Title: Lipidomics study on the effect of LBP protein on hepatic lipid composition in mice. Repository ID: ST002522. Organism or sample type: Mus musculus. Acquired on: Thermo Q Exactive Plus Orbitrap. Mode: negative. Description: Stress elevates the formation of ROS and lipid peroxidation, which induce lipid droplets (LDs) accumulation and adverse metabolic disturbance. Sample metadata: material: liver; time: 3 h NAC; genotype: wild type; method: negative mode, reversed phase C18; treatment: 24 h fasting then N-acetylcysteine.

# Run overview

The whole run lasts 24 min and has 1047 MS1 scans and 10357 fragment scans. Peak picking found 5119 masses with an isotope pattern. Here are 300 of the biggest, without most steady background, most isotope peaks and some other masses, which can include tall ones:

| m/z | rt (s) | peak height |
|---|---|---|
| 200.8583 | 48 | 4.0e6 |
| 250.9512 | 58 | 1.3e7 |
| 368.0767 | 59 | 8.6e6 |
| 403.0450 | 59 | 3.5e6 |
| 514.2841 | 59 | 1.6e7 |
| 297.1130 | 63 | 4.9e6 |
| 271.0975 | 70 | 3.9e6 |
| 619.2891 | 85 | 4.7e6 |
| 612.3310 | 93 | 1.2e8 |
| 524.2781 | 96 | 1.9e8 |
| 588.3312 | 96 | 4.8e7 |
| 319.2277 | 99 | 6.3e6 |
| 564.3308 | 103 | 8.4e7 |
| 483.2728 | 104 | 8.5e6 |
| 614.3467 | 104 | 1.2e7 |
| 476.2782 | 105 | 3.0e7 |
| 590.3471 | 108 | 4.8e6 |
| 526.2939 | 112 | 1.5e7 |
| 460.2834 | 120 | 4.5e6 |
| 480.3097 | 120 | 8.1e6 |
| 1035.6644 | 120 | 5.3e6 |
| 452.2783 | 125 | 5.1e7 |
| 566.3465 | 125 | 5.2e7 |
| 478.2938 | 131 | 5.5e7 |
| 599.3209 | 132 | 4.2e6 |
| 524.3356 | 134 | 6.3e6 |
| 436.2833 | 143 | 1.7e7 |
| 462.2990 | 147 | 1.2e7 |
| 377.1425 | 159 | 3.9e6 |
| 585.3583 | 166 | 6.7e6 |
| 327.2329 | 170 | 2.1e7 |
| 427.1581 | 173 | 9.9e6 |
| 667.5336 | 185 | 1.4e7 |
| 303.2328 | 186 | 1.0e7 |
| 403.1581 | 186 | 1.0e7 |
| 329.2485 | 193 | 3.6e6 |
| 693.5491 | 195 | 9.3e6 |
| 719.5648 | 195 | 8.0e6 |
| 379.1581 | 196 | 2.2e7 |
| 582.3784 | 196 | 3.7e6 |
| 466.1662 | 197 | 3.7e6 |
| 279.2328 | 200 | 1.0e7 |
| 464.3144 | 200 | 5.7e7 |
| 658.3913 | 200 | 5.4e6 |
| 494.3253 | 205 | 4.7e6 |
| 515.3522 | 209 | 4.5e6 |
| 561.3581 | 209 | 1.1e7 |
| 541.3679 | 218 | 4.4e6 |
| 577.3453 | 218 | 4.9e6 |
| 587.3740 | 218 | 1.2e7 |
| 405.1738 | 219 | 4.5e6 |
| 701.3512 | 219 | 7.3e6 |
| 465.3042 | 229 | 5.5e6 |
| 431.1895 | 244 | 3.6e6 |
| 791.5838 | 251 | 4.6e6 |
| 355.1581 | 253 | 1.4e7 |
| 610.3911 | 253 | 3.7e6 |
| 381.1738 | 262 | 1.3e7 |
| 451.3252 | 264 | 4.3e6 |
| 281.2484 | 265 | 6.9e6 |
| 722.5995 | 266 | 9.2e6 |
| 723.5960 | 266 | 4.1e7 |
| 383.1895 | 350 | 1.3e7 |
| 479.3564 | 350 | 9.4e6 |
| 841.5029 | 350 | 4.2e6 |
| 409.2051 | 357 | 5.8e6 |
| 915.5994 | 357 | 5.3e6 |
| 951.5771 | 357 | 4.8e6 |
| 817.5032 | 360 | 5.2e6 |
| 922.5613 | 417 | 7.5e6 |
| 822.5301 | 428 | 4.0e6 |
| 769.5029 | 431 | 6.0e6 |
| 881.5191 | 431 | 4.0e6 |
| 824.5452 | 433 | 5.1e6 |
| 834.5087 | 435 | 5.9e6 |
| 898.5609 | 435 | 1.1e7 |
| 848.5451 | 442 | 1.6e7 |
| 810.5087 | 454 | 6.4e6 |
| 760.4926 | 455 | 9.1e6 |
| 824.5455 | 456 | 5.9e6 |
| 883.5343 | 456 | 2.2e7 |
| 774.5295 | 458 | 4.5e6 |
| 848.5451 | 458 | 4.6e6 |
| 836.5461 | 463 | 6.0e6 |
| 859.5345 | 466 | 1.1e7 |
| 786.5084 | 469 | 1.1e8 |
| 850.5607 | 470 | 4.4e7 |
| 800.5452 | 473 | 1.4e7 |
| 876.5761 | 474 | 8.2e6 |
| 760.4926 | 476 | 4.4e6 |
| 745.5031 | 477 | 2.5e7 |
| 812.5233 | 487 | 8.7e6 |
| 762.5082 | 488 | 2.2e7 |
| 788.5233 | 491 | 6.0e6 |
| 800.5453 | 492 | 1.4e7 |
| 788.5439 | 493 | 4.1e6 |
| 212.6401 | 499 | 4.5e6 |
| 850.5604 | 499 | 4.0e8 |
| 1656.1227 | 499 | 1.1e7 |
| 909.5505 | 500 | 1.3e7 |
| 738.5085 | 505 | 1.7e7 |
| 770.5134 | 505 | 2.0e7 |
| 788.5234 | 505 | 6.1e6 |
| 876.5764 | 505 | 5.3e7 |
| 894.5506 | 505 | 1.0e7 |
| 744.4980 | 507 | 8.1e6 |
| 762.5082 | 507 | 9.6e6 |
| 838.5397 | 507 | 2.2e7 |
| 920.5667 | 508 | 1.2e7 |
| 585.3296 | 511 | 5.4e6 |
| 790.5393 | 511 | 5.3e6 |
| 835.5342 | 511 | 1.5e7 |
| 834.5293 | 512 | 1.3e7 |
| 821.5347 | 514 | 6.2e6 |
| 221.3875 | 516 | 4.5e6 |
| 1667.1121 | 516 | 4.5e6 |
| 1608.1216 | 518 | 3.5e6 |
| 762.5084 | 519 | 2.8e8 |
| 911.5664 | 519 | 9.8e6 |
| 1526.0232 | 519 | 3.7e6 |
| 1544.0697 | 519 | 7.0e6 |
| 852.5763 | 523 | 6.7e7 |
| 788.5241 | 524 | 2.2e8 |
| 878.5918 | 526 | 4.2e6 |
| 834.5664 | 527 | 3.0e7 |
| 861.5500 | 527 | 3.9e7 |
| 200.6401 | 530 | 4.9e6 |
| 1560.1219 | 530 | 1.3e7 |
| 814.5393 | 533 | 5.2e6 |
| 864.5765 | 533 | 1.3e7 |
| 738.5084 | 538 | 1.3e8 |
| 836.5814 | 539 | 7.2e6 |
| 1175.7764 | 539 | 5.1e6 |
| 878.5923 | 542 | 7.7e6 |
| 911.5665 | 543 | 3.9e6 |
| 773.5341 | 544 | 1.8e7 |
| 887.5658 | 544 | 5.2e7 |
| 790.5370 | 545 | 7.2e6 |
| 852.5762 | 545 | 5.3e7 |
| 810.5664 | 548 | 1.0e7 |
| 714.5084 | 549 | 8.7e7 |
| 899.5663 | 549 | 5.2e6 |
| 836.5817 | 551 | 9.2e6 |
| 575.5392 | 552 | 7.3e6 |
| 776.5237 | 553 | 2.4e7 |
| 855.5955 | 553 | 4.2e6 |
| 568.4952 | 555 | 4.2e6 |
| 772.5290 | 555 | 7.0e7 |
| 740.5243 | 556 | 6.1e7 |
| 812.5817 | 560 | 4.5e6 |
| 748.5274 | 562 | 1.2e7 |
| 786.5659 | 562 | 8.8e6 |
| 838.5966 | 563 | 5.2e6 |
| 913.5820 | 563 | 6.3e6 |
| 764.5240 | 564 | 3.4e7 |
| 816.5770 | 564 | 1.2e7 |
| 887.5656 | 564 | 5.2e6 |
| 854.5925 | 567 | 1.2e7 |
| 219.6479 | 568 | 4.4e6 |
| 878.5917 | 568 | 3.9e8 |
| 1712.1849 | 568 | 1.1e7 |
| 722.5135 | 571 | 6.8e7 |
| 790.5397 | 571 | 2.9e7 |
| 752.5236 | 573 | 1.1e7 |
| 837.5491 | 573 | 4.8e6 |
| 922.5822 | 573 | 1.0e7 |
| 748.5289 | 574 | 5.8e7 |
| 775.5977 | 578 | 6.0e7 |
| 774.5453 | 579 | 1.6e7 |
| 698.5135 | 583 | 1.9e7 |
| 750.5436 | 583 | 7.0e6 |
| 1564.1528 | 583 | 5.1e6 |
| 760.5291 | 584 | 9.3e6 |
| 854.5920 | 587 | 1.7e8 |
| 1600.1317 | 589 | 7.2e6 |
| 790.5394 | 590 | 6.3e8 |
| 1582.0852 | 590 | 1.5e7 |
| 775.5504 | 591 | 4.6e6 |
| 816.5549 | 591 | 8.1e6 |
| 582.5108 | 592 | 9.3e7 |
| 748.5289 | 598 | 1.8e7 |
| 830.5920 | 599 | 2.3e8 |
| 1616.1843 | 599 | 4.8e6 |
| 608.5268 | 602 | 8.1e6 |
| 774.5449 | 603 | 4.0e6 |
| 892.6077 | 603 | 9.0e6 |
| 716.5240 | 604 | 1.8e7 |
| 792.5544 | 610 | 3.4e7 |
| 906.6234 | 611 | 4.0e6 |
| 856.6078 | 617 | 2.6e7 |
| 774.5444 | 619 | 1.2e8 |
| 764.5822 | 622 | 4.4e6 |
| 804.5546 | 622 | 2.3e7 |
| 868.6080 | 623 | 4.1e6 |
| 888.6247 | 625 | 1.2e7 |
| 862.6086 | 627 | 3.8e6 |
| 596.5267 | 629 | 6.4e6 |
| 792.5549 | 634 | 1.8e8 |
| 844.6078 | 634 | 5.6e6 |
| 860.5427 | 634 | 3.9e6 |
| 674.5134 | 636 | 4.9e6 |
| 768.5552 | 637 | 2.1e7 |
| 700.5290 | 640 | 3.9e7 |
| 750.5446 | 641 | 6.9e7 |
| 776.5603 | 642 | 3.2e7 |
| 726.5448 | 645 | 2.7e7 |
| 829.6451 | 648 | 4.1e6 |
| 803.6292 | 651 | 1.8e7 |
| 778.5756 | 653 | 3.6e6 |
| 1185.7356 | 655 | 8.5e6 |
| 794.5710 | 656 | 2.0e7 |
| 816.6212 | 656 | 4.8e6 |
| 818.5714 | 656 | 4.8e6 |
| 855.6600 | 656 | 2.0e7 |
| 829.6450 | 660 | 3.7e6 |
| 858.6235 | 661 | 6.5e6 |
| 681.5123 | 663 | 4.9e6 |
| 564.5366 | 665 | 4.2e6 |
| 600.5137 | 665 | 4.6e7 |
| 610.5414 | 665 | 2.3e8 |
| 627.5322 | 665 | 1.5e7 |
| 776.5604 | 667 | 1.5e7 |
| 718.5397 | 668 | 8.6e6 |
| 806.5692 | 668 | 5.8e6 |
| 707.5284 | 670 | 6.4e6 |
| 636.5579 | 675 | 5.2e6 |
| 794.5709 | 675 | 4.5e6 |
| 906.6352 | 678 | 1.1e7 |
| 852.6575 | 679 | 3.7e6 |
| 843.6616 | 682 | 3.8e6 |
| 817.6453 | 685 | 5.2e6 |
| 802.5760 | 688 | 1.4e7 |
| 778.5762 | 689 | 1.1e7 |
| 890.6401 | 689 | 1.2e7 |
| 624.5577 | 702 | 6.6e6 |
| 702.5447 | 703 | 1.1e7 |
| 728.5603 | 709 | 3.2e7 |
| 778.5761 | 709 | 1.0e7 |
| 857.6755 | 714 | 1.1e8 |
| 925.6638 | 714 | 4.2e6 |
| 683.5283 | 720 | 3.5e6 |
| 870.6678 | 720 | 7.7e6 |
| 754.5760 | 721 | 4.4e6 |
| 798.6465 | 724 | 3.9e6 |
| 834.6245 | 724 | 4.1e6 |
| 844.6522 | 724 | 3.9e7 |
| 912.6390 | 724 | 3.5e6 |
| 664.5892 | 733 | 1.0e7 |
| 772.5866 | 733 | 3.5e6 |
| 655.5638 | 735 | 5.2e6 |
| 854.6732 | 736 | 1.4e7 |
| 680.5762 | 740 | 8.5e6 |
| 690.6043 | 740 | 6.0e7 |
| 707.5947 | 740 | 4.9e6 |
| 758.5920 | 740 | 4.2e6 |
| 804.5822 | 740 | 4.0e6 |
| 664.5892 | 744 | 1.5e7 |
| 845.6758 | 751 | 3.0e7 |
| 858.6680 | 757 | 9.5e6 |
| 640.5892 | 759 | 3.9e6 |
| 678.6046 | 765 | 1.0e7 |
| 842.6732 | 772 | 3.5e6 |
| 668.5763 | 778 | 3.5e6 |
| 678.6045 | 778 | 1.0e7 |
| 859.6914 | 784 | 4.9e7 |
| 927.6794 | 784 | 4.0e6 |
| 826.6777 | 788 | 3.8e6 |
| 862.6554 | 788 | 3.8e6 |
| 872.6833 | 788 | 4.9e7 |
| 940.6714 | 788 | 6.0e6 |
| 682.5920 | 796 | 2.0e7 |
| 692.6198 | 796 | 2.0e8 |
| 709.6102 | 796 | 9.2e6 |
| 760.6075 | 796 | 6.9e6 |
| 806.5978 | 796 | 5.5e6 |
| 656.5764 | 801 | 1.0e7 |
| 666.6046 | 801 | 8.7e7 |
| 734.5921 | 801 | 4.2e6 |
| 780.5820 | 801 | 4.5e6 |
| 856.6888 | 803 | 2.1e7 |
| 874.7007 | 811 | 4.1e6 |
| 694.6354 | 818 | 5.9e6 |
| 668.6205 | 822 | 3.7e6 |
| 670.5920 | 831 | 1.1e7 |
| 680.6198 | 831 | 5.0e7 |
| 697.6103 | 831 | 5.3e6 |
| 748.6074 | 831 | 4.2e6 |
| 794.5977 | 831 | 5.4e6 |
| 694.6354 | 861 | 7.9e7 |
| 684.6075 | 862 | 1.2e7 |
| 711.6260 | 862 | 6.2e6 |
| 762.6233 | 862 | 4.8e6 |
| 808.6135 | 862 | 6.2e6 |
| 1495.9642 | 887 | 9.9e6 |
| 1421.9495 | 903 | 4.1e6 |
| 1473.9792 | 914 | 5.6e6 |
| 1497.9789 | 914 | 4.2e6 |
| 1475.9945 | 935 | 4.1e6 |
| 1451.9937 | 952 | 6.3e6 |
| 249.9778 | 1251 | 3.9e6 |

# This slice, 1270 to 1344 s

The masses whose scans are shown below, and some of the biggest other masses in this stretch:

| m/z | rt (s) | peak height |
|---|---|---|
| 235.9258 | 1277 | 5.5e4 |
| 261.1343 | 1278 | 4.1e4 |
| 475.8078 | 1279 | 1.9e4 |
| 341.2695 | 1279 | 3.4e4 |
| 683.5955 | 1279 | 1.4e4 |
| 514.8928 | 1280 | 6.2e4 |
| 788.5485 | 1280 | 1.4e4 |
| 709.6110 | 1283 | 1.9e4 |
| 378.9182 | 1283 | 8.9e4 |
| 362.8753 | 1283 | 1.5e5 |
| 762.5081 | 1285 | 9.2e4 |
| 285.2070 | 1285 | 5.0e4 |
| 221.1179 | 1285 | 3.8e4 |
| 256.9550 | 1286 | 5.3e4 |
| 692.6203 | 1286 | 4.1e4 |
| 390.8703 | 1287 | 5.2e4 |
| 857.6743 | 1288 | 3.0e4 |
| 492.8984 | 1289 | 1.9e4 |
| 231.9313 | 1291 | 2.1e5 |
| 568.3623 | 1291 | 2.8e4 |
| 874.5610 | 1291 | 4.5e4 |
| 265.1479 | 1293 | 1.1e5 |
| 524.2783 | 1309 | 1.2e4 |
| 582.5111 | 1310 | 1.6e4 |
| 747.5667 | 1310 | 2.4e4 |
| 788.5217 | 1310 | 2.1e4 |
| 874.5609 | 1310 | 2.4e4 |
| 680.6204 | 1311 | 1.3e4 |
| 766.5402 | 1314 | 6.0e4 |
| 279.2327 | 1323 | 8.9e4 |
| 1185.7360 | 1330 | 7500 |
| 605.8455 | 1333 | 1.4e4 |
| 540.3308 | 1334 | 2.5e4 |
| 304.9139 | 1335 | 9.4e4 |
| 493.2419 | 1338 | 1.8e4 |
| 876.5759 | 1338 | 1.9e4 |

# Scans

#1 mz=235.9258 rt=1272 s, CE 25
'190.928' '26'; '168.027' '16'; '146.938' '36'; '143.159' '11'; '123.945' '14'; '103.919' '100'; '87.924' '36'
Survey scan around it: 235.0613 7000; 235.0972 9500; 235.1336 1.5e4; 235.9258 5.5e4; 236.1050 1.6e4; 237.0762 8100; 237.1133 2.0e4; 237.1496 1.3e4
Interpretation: Likely inorganic or metal-containing ion.

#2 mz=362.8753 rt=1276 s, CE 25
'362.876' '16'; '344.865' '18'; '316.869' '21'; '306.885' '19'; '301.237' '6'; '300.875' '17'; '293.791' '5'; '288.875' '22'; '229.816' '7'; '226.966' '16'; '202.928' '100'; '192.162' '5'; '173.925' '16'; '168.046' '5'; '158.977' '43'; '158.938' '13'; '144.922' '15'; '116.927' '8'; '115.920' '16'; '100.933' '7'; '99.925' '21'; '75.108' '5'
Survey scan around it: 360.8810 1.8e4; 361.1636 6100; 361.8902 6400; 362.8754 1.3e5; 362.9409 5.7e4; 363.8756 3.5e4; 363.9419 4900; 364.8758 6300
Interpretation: Likely inorganic or metal-containing ion.

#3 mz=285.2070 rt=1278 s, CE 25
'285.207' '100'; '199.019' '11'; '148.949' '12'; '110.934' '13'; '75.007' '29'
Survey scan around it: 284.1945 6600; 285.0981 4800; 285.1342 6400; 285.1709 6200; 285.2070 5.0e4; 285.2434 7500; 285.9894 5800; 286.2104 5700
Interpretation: Ion formula probably C16H29O4-.

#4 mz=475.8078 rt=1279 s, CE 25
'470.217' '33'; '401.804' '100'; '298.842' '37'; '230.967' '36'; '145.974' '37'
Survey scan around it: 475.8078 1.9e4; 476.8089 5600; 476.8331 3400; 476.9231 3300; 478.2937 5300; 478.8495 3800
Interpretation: Likely inorganic or metal-containing ion.

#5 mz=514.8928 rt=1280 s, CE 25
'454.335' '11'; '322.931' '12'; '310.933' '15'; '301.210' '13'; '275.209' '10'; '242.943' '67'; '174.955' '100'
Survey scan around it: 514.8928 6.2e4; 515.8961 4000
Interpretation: Likely inorganic or metal-containing ion.

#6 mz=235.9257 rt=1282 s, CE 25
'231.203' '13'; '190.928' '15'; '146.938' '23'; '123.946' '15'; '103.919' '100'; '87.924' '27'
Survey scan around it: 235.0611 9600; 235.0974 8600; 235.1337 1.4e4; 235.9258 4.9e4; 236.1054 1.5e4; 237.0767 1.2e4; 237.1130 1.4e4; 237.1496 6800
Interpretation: Likely inorganic or metal-containing ion.

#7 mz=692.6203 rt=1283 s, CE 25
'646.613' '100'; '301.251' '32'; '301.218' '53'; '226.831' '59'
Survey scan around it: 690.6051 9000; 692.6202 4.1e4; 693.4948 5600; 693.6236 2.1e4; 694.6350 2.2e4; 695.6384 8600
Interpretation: The ion is C43H82NO5-.

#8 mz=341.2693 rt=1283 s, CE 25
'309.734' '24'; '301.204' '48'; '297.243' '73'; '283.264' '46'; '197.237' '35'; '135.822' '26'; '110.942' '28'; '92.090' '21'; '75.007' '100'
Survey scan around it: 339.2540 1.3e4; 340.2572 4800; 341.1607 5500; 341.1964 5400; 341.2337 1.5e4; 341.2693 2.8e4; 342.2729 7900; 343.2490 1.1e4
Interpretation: Ion formula probably C20H37O4-. This scan alone may not settle the call.

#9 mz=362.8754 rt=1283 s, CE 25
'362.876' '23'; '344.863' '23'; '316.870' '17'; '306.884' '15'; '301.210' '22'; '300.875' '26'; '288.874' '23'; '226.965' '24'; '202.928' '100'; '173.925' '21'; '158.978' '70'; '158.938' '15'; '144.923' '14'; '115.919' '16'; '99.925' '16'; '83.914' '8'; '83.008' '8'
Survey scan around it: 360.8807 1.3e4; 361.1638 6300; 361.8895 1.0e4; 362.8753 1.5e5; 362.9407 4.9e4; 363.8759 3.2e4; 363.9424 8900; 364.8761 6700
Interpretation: Likely inorganic or metal-containing ion.

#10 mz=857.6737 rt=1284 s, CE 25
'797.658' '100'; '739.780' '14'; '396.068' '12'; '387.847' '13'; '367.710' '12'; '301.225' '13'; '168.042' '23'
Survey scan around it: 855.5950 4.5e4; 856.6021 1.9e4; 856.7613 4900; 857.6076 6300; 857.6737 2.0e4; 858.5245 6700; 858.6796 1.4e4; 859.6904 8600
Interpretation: The ion is C48H94N2O8P-.

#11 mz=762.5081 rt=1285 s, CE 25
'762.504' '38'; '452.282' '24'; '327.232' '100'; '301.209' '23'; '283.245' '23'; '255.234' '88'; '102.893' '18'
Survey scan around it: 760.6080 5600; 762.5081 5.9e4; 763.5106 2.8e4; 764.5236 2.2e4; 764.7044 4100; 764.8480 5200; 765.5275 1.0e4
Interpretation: Ion C43H73NO8P-, likely [M-H]- of C43H74NO8P; structure open.

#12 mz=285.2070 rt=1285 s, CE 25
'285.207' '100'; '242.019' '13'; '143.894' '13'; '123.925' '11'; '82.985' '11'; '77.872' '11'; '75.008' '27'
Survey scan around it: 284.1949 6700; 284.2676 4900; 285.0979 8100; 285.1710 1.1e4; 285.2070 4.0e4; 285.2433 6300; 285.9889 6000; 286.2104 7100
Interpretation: Ion formula probably C16H29O4-.

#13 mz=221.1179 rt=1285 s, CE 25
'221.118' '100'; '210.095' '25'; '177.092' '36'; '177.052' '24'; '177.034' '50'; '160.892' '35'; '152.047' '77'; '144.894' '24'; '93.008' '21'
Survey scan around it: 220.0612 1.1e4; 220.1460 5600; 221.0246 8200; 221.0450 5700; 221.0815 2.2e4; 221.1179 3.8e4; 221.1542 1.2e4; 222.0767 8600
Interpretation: Ion formula probably C13H17O3-. This scan alone may not settle the call. The spectrum may be mixed.

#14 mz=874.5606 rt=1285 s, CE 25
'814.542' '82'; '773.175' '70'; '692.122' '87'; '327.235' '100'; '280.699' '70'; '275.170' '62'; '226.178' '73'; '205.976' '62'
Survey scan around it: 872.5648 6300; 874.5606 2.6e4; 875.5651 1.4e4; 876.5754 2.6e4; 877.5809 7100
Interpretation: Ion formula probably C49H81NO10P-.

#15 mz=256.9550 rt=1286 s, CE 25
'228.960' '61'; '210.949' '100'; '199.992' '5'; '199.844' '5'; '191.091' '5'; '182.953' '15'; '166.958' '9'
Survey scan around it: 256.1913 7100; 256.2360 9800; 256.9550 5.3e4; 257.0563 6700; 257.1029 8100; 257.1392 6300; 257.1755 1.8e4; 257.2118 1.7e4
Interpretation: Likely inorganic or metal-containing ion. The spectrum may be mixed.

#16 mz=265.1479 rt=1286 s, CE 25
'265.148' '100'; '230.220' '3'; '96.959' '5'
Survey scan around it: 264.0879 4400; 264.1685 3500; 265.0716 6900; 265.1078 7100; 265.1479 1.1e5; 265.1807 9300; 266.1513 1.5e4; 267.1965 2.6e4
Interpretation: Ion C12H25O4S-, likely [M-H]- of C12H26O4S; structure open. This scan alone may not settle the call.
Peak formulas, by exact mass:
- 96.959 = HO4S- (loss of C12H24)
- 265.148 = C12H25O4S- precursor
Candidates for C12H26O4S [M-H]-, with the chance of each:
- Dodecyl sulfate, CCCCCCCCCCCCOS(=O)(=O)O (0.25)
- not listed (0.75)

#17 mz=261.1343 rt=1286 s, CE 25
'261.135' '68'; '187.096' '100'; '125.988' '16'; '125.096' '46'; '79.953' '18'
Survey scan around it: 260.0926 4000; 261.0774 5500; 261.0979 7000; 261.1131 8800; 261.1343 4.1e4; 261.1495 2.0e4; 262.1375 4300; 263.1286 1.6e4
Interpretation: Ion formula probably C12H21O6-. This scan alone may not settle the call. The spectrum may be mixed.

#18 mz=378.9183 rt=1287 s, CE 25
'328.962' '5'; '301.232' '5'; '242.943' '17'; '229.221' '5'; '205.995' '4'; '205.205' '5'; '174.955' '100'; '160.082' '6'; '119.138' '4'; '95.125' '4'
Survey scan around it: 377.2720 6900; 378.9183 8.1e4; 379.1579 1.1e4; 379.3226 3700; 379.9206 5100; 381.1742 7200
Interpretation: Likely inorganic or metal-containing ion. This scan alone may not settle the call.

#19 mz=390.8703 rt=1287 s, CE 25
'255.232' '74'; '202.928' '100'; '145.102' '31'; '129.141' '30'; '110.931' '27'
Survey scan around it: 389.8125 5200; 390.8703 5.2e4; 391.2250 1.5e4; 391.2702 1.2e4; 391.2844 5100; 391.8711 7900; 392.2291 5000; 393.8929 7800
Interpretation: Likely inorganic or metal-containing ion. This scan alone may not settle the call.

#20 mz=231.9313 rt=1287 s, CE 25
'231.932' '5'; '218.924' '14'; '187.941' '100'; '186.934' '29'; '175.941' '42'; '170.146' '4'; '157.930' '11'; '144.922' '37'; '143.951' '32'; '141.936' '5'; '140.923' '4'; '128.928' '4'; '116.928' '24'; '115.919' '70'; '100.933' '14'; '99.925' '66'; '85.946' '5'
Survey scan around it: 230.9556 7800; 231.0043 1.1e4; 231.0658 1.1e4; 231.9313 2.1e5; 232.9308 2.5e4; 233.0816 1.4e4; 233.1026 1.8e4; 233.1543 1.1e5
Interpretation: Likely inorganic or metal-containing ion.

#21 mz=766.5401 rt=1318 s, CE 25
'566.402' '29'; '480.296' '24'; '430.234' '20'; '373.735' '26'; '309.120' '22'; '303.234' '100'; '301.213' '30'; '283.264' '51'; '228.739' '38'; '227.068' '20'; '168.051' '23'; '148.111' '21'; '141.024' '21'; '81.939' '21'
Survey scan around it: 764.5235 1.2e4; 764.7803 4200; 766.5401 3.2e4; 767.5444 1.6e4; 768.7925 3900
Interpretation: The ion is C43H77NO8P-.

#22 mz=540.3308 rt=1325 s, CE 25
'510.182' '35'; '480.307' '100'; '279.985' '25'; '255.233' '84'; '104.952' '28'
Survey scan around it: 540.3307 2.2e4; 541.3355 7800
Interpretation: Fragments are those of a lysophosphatidylcholine. Mass fits LPC 16:0, C24H50NO7P, as [M+HCOO]-.
Peak formulas, by exact mass:
- 255.233 = C16H31O2-

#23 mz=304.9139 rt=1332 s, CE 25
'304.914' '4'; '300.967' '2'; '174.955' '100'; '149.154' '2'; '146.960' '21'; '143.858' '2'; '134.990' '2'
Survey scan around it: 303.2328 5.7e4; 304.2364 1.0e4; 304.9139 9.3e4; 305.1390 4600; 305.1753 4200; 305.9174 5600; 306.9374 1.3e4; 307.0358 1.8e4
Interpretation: Likely inorganic or metal-containing ion.

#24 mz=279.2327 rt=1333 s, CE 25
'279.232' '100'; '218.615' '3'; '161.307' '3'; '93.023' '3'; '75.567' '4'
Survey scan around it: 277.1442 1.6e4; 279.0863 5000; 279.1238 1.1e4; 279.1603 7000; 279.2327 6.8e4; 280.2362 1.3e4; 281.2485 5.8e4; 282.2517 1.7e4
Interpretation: Ion formula probably C18H31O2-. This scan alone may not settle the call.

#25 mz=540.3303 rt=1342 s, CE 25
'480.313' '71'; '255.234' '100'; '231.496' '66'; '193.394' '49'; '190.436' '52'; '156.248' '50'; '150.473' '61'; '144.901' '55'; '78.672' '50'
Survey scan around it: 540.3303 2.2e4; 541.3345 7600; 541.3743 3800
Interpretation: Ion formula probably C25H51NO9P-. Much of the strong signal is not assigned to this ion.

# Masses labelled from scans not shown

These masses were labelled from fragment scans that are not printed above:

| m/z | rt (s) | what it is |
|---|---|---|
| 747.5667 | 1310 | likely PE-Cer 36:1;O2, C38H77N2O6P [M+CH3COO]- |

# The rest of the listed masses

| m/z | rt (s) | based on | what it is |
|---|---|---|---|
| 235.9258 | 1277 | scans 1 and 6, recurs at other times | probably an inorganic or metal-containing ion (perhaps background, or a peak's tail) |
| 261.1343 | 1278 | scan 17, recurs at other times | tentatively C12H21O6- (the spectrum may be mixed) (perhaps background, or a peak's tail) |
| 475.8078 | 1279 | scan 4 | probably an inorganic or metal-containing ion |
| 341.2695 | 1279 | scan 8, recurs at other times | tentatively C20H37O4- (perhaps background, or a peak's tail) |
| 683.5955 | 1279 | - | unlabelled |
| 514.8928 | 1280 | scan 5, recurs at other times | probably an inorganic or metal-containing ion (perhaps background, or a peak's tail) |
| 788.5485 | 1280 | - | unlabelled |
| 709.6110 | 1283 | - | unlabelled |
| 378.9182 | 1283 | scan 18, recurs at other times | probably an inorganic or metal-containing ion (perhaps background, or a peak's tail) |
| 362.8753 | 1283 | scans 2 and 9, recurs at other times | probably an inorganic or metal-containing ion (perhaps background, or a peak's tail) |
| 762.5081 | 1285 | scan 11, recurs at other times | probably C43H74NO8P [M-H]- (perhaps background, or a peak's tail) |
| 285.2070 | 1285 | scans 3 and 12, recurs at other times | tentatively C16H29O4- (perhaps background, or a peak's tail) |
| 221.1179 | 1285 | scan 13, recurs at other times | tentatively C13H17O3- (the spectrum may be mixed) (perhaps background, or a peak's tail) |
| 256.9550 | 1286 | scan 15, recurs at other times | probably an inorganic or metal-containing ion (perhaps background, or a peak's tail) |
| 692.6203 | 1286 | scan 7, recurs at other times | probably C43H82NO5- (perhaps background, or a peak's tail) |
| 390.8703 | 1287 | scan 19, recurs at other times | probably an inorganic or metal-containing ion (perhaps background, or a peak's tail) |
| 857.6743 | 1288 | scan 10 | probably C48H94N2O8P- |
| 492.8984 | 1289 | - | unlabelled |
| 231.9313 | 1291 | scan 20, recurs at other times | probably an inorganic or metal-containing ion (perhaps background, or a peak's tail) |
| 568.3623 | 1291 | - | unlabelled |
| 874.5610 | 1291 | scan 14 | tentatively C49H81NO10P- |
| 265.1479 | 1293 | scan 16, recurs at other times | probably C12H26O4S [M-H]- (perhaps background, or a peak's tail) |
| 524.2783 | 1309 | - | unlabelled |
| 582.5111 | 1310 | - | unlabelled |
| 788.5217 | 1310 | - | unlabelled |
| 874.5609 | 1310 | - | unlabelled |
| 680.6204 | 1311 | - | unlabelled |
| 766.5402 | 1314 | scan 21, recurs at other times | probably C43H77NO8P- (perhaps background, or a peak's tail) |
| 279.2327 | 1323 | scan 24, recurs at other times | tentatively C18H31O2- (perhaps background, or a peak's tail) |
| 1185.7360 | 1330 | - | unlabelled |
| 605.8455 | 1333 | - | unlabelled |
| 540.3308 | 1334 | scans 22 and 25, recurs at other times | LPC 16:0, C24H50NO7P [M+HCOO]- (perhaps background, or a peak's tail) |
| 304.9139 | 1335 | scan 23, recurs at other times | probably an inorganic or metal-containing ion (perhaps background, or a peak's tail) |
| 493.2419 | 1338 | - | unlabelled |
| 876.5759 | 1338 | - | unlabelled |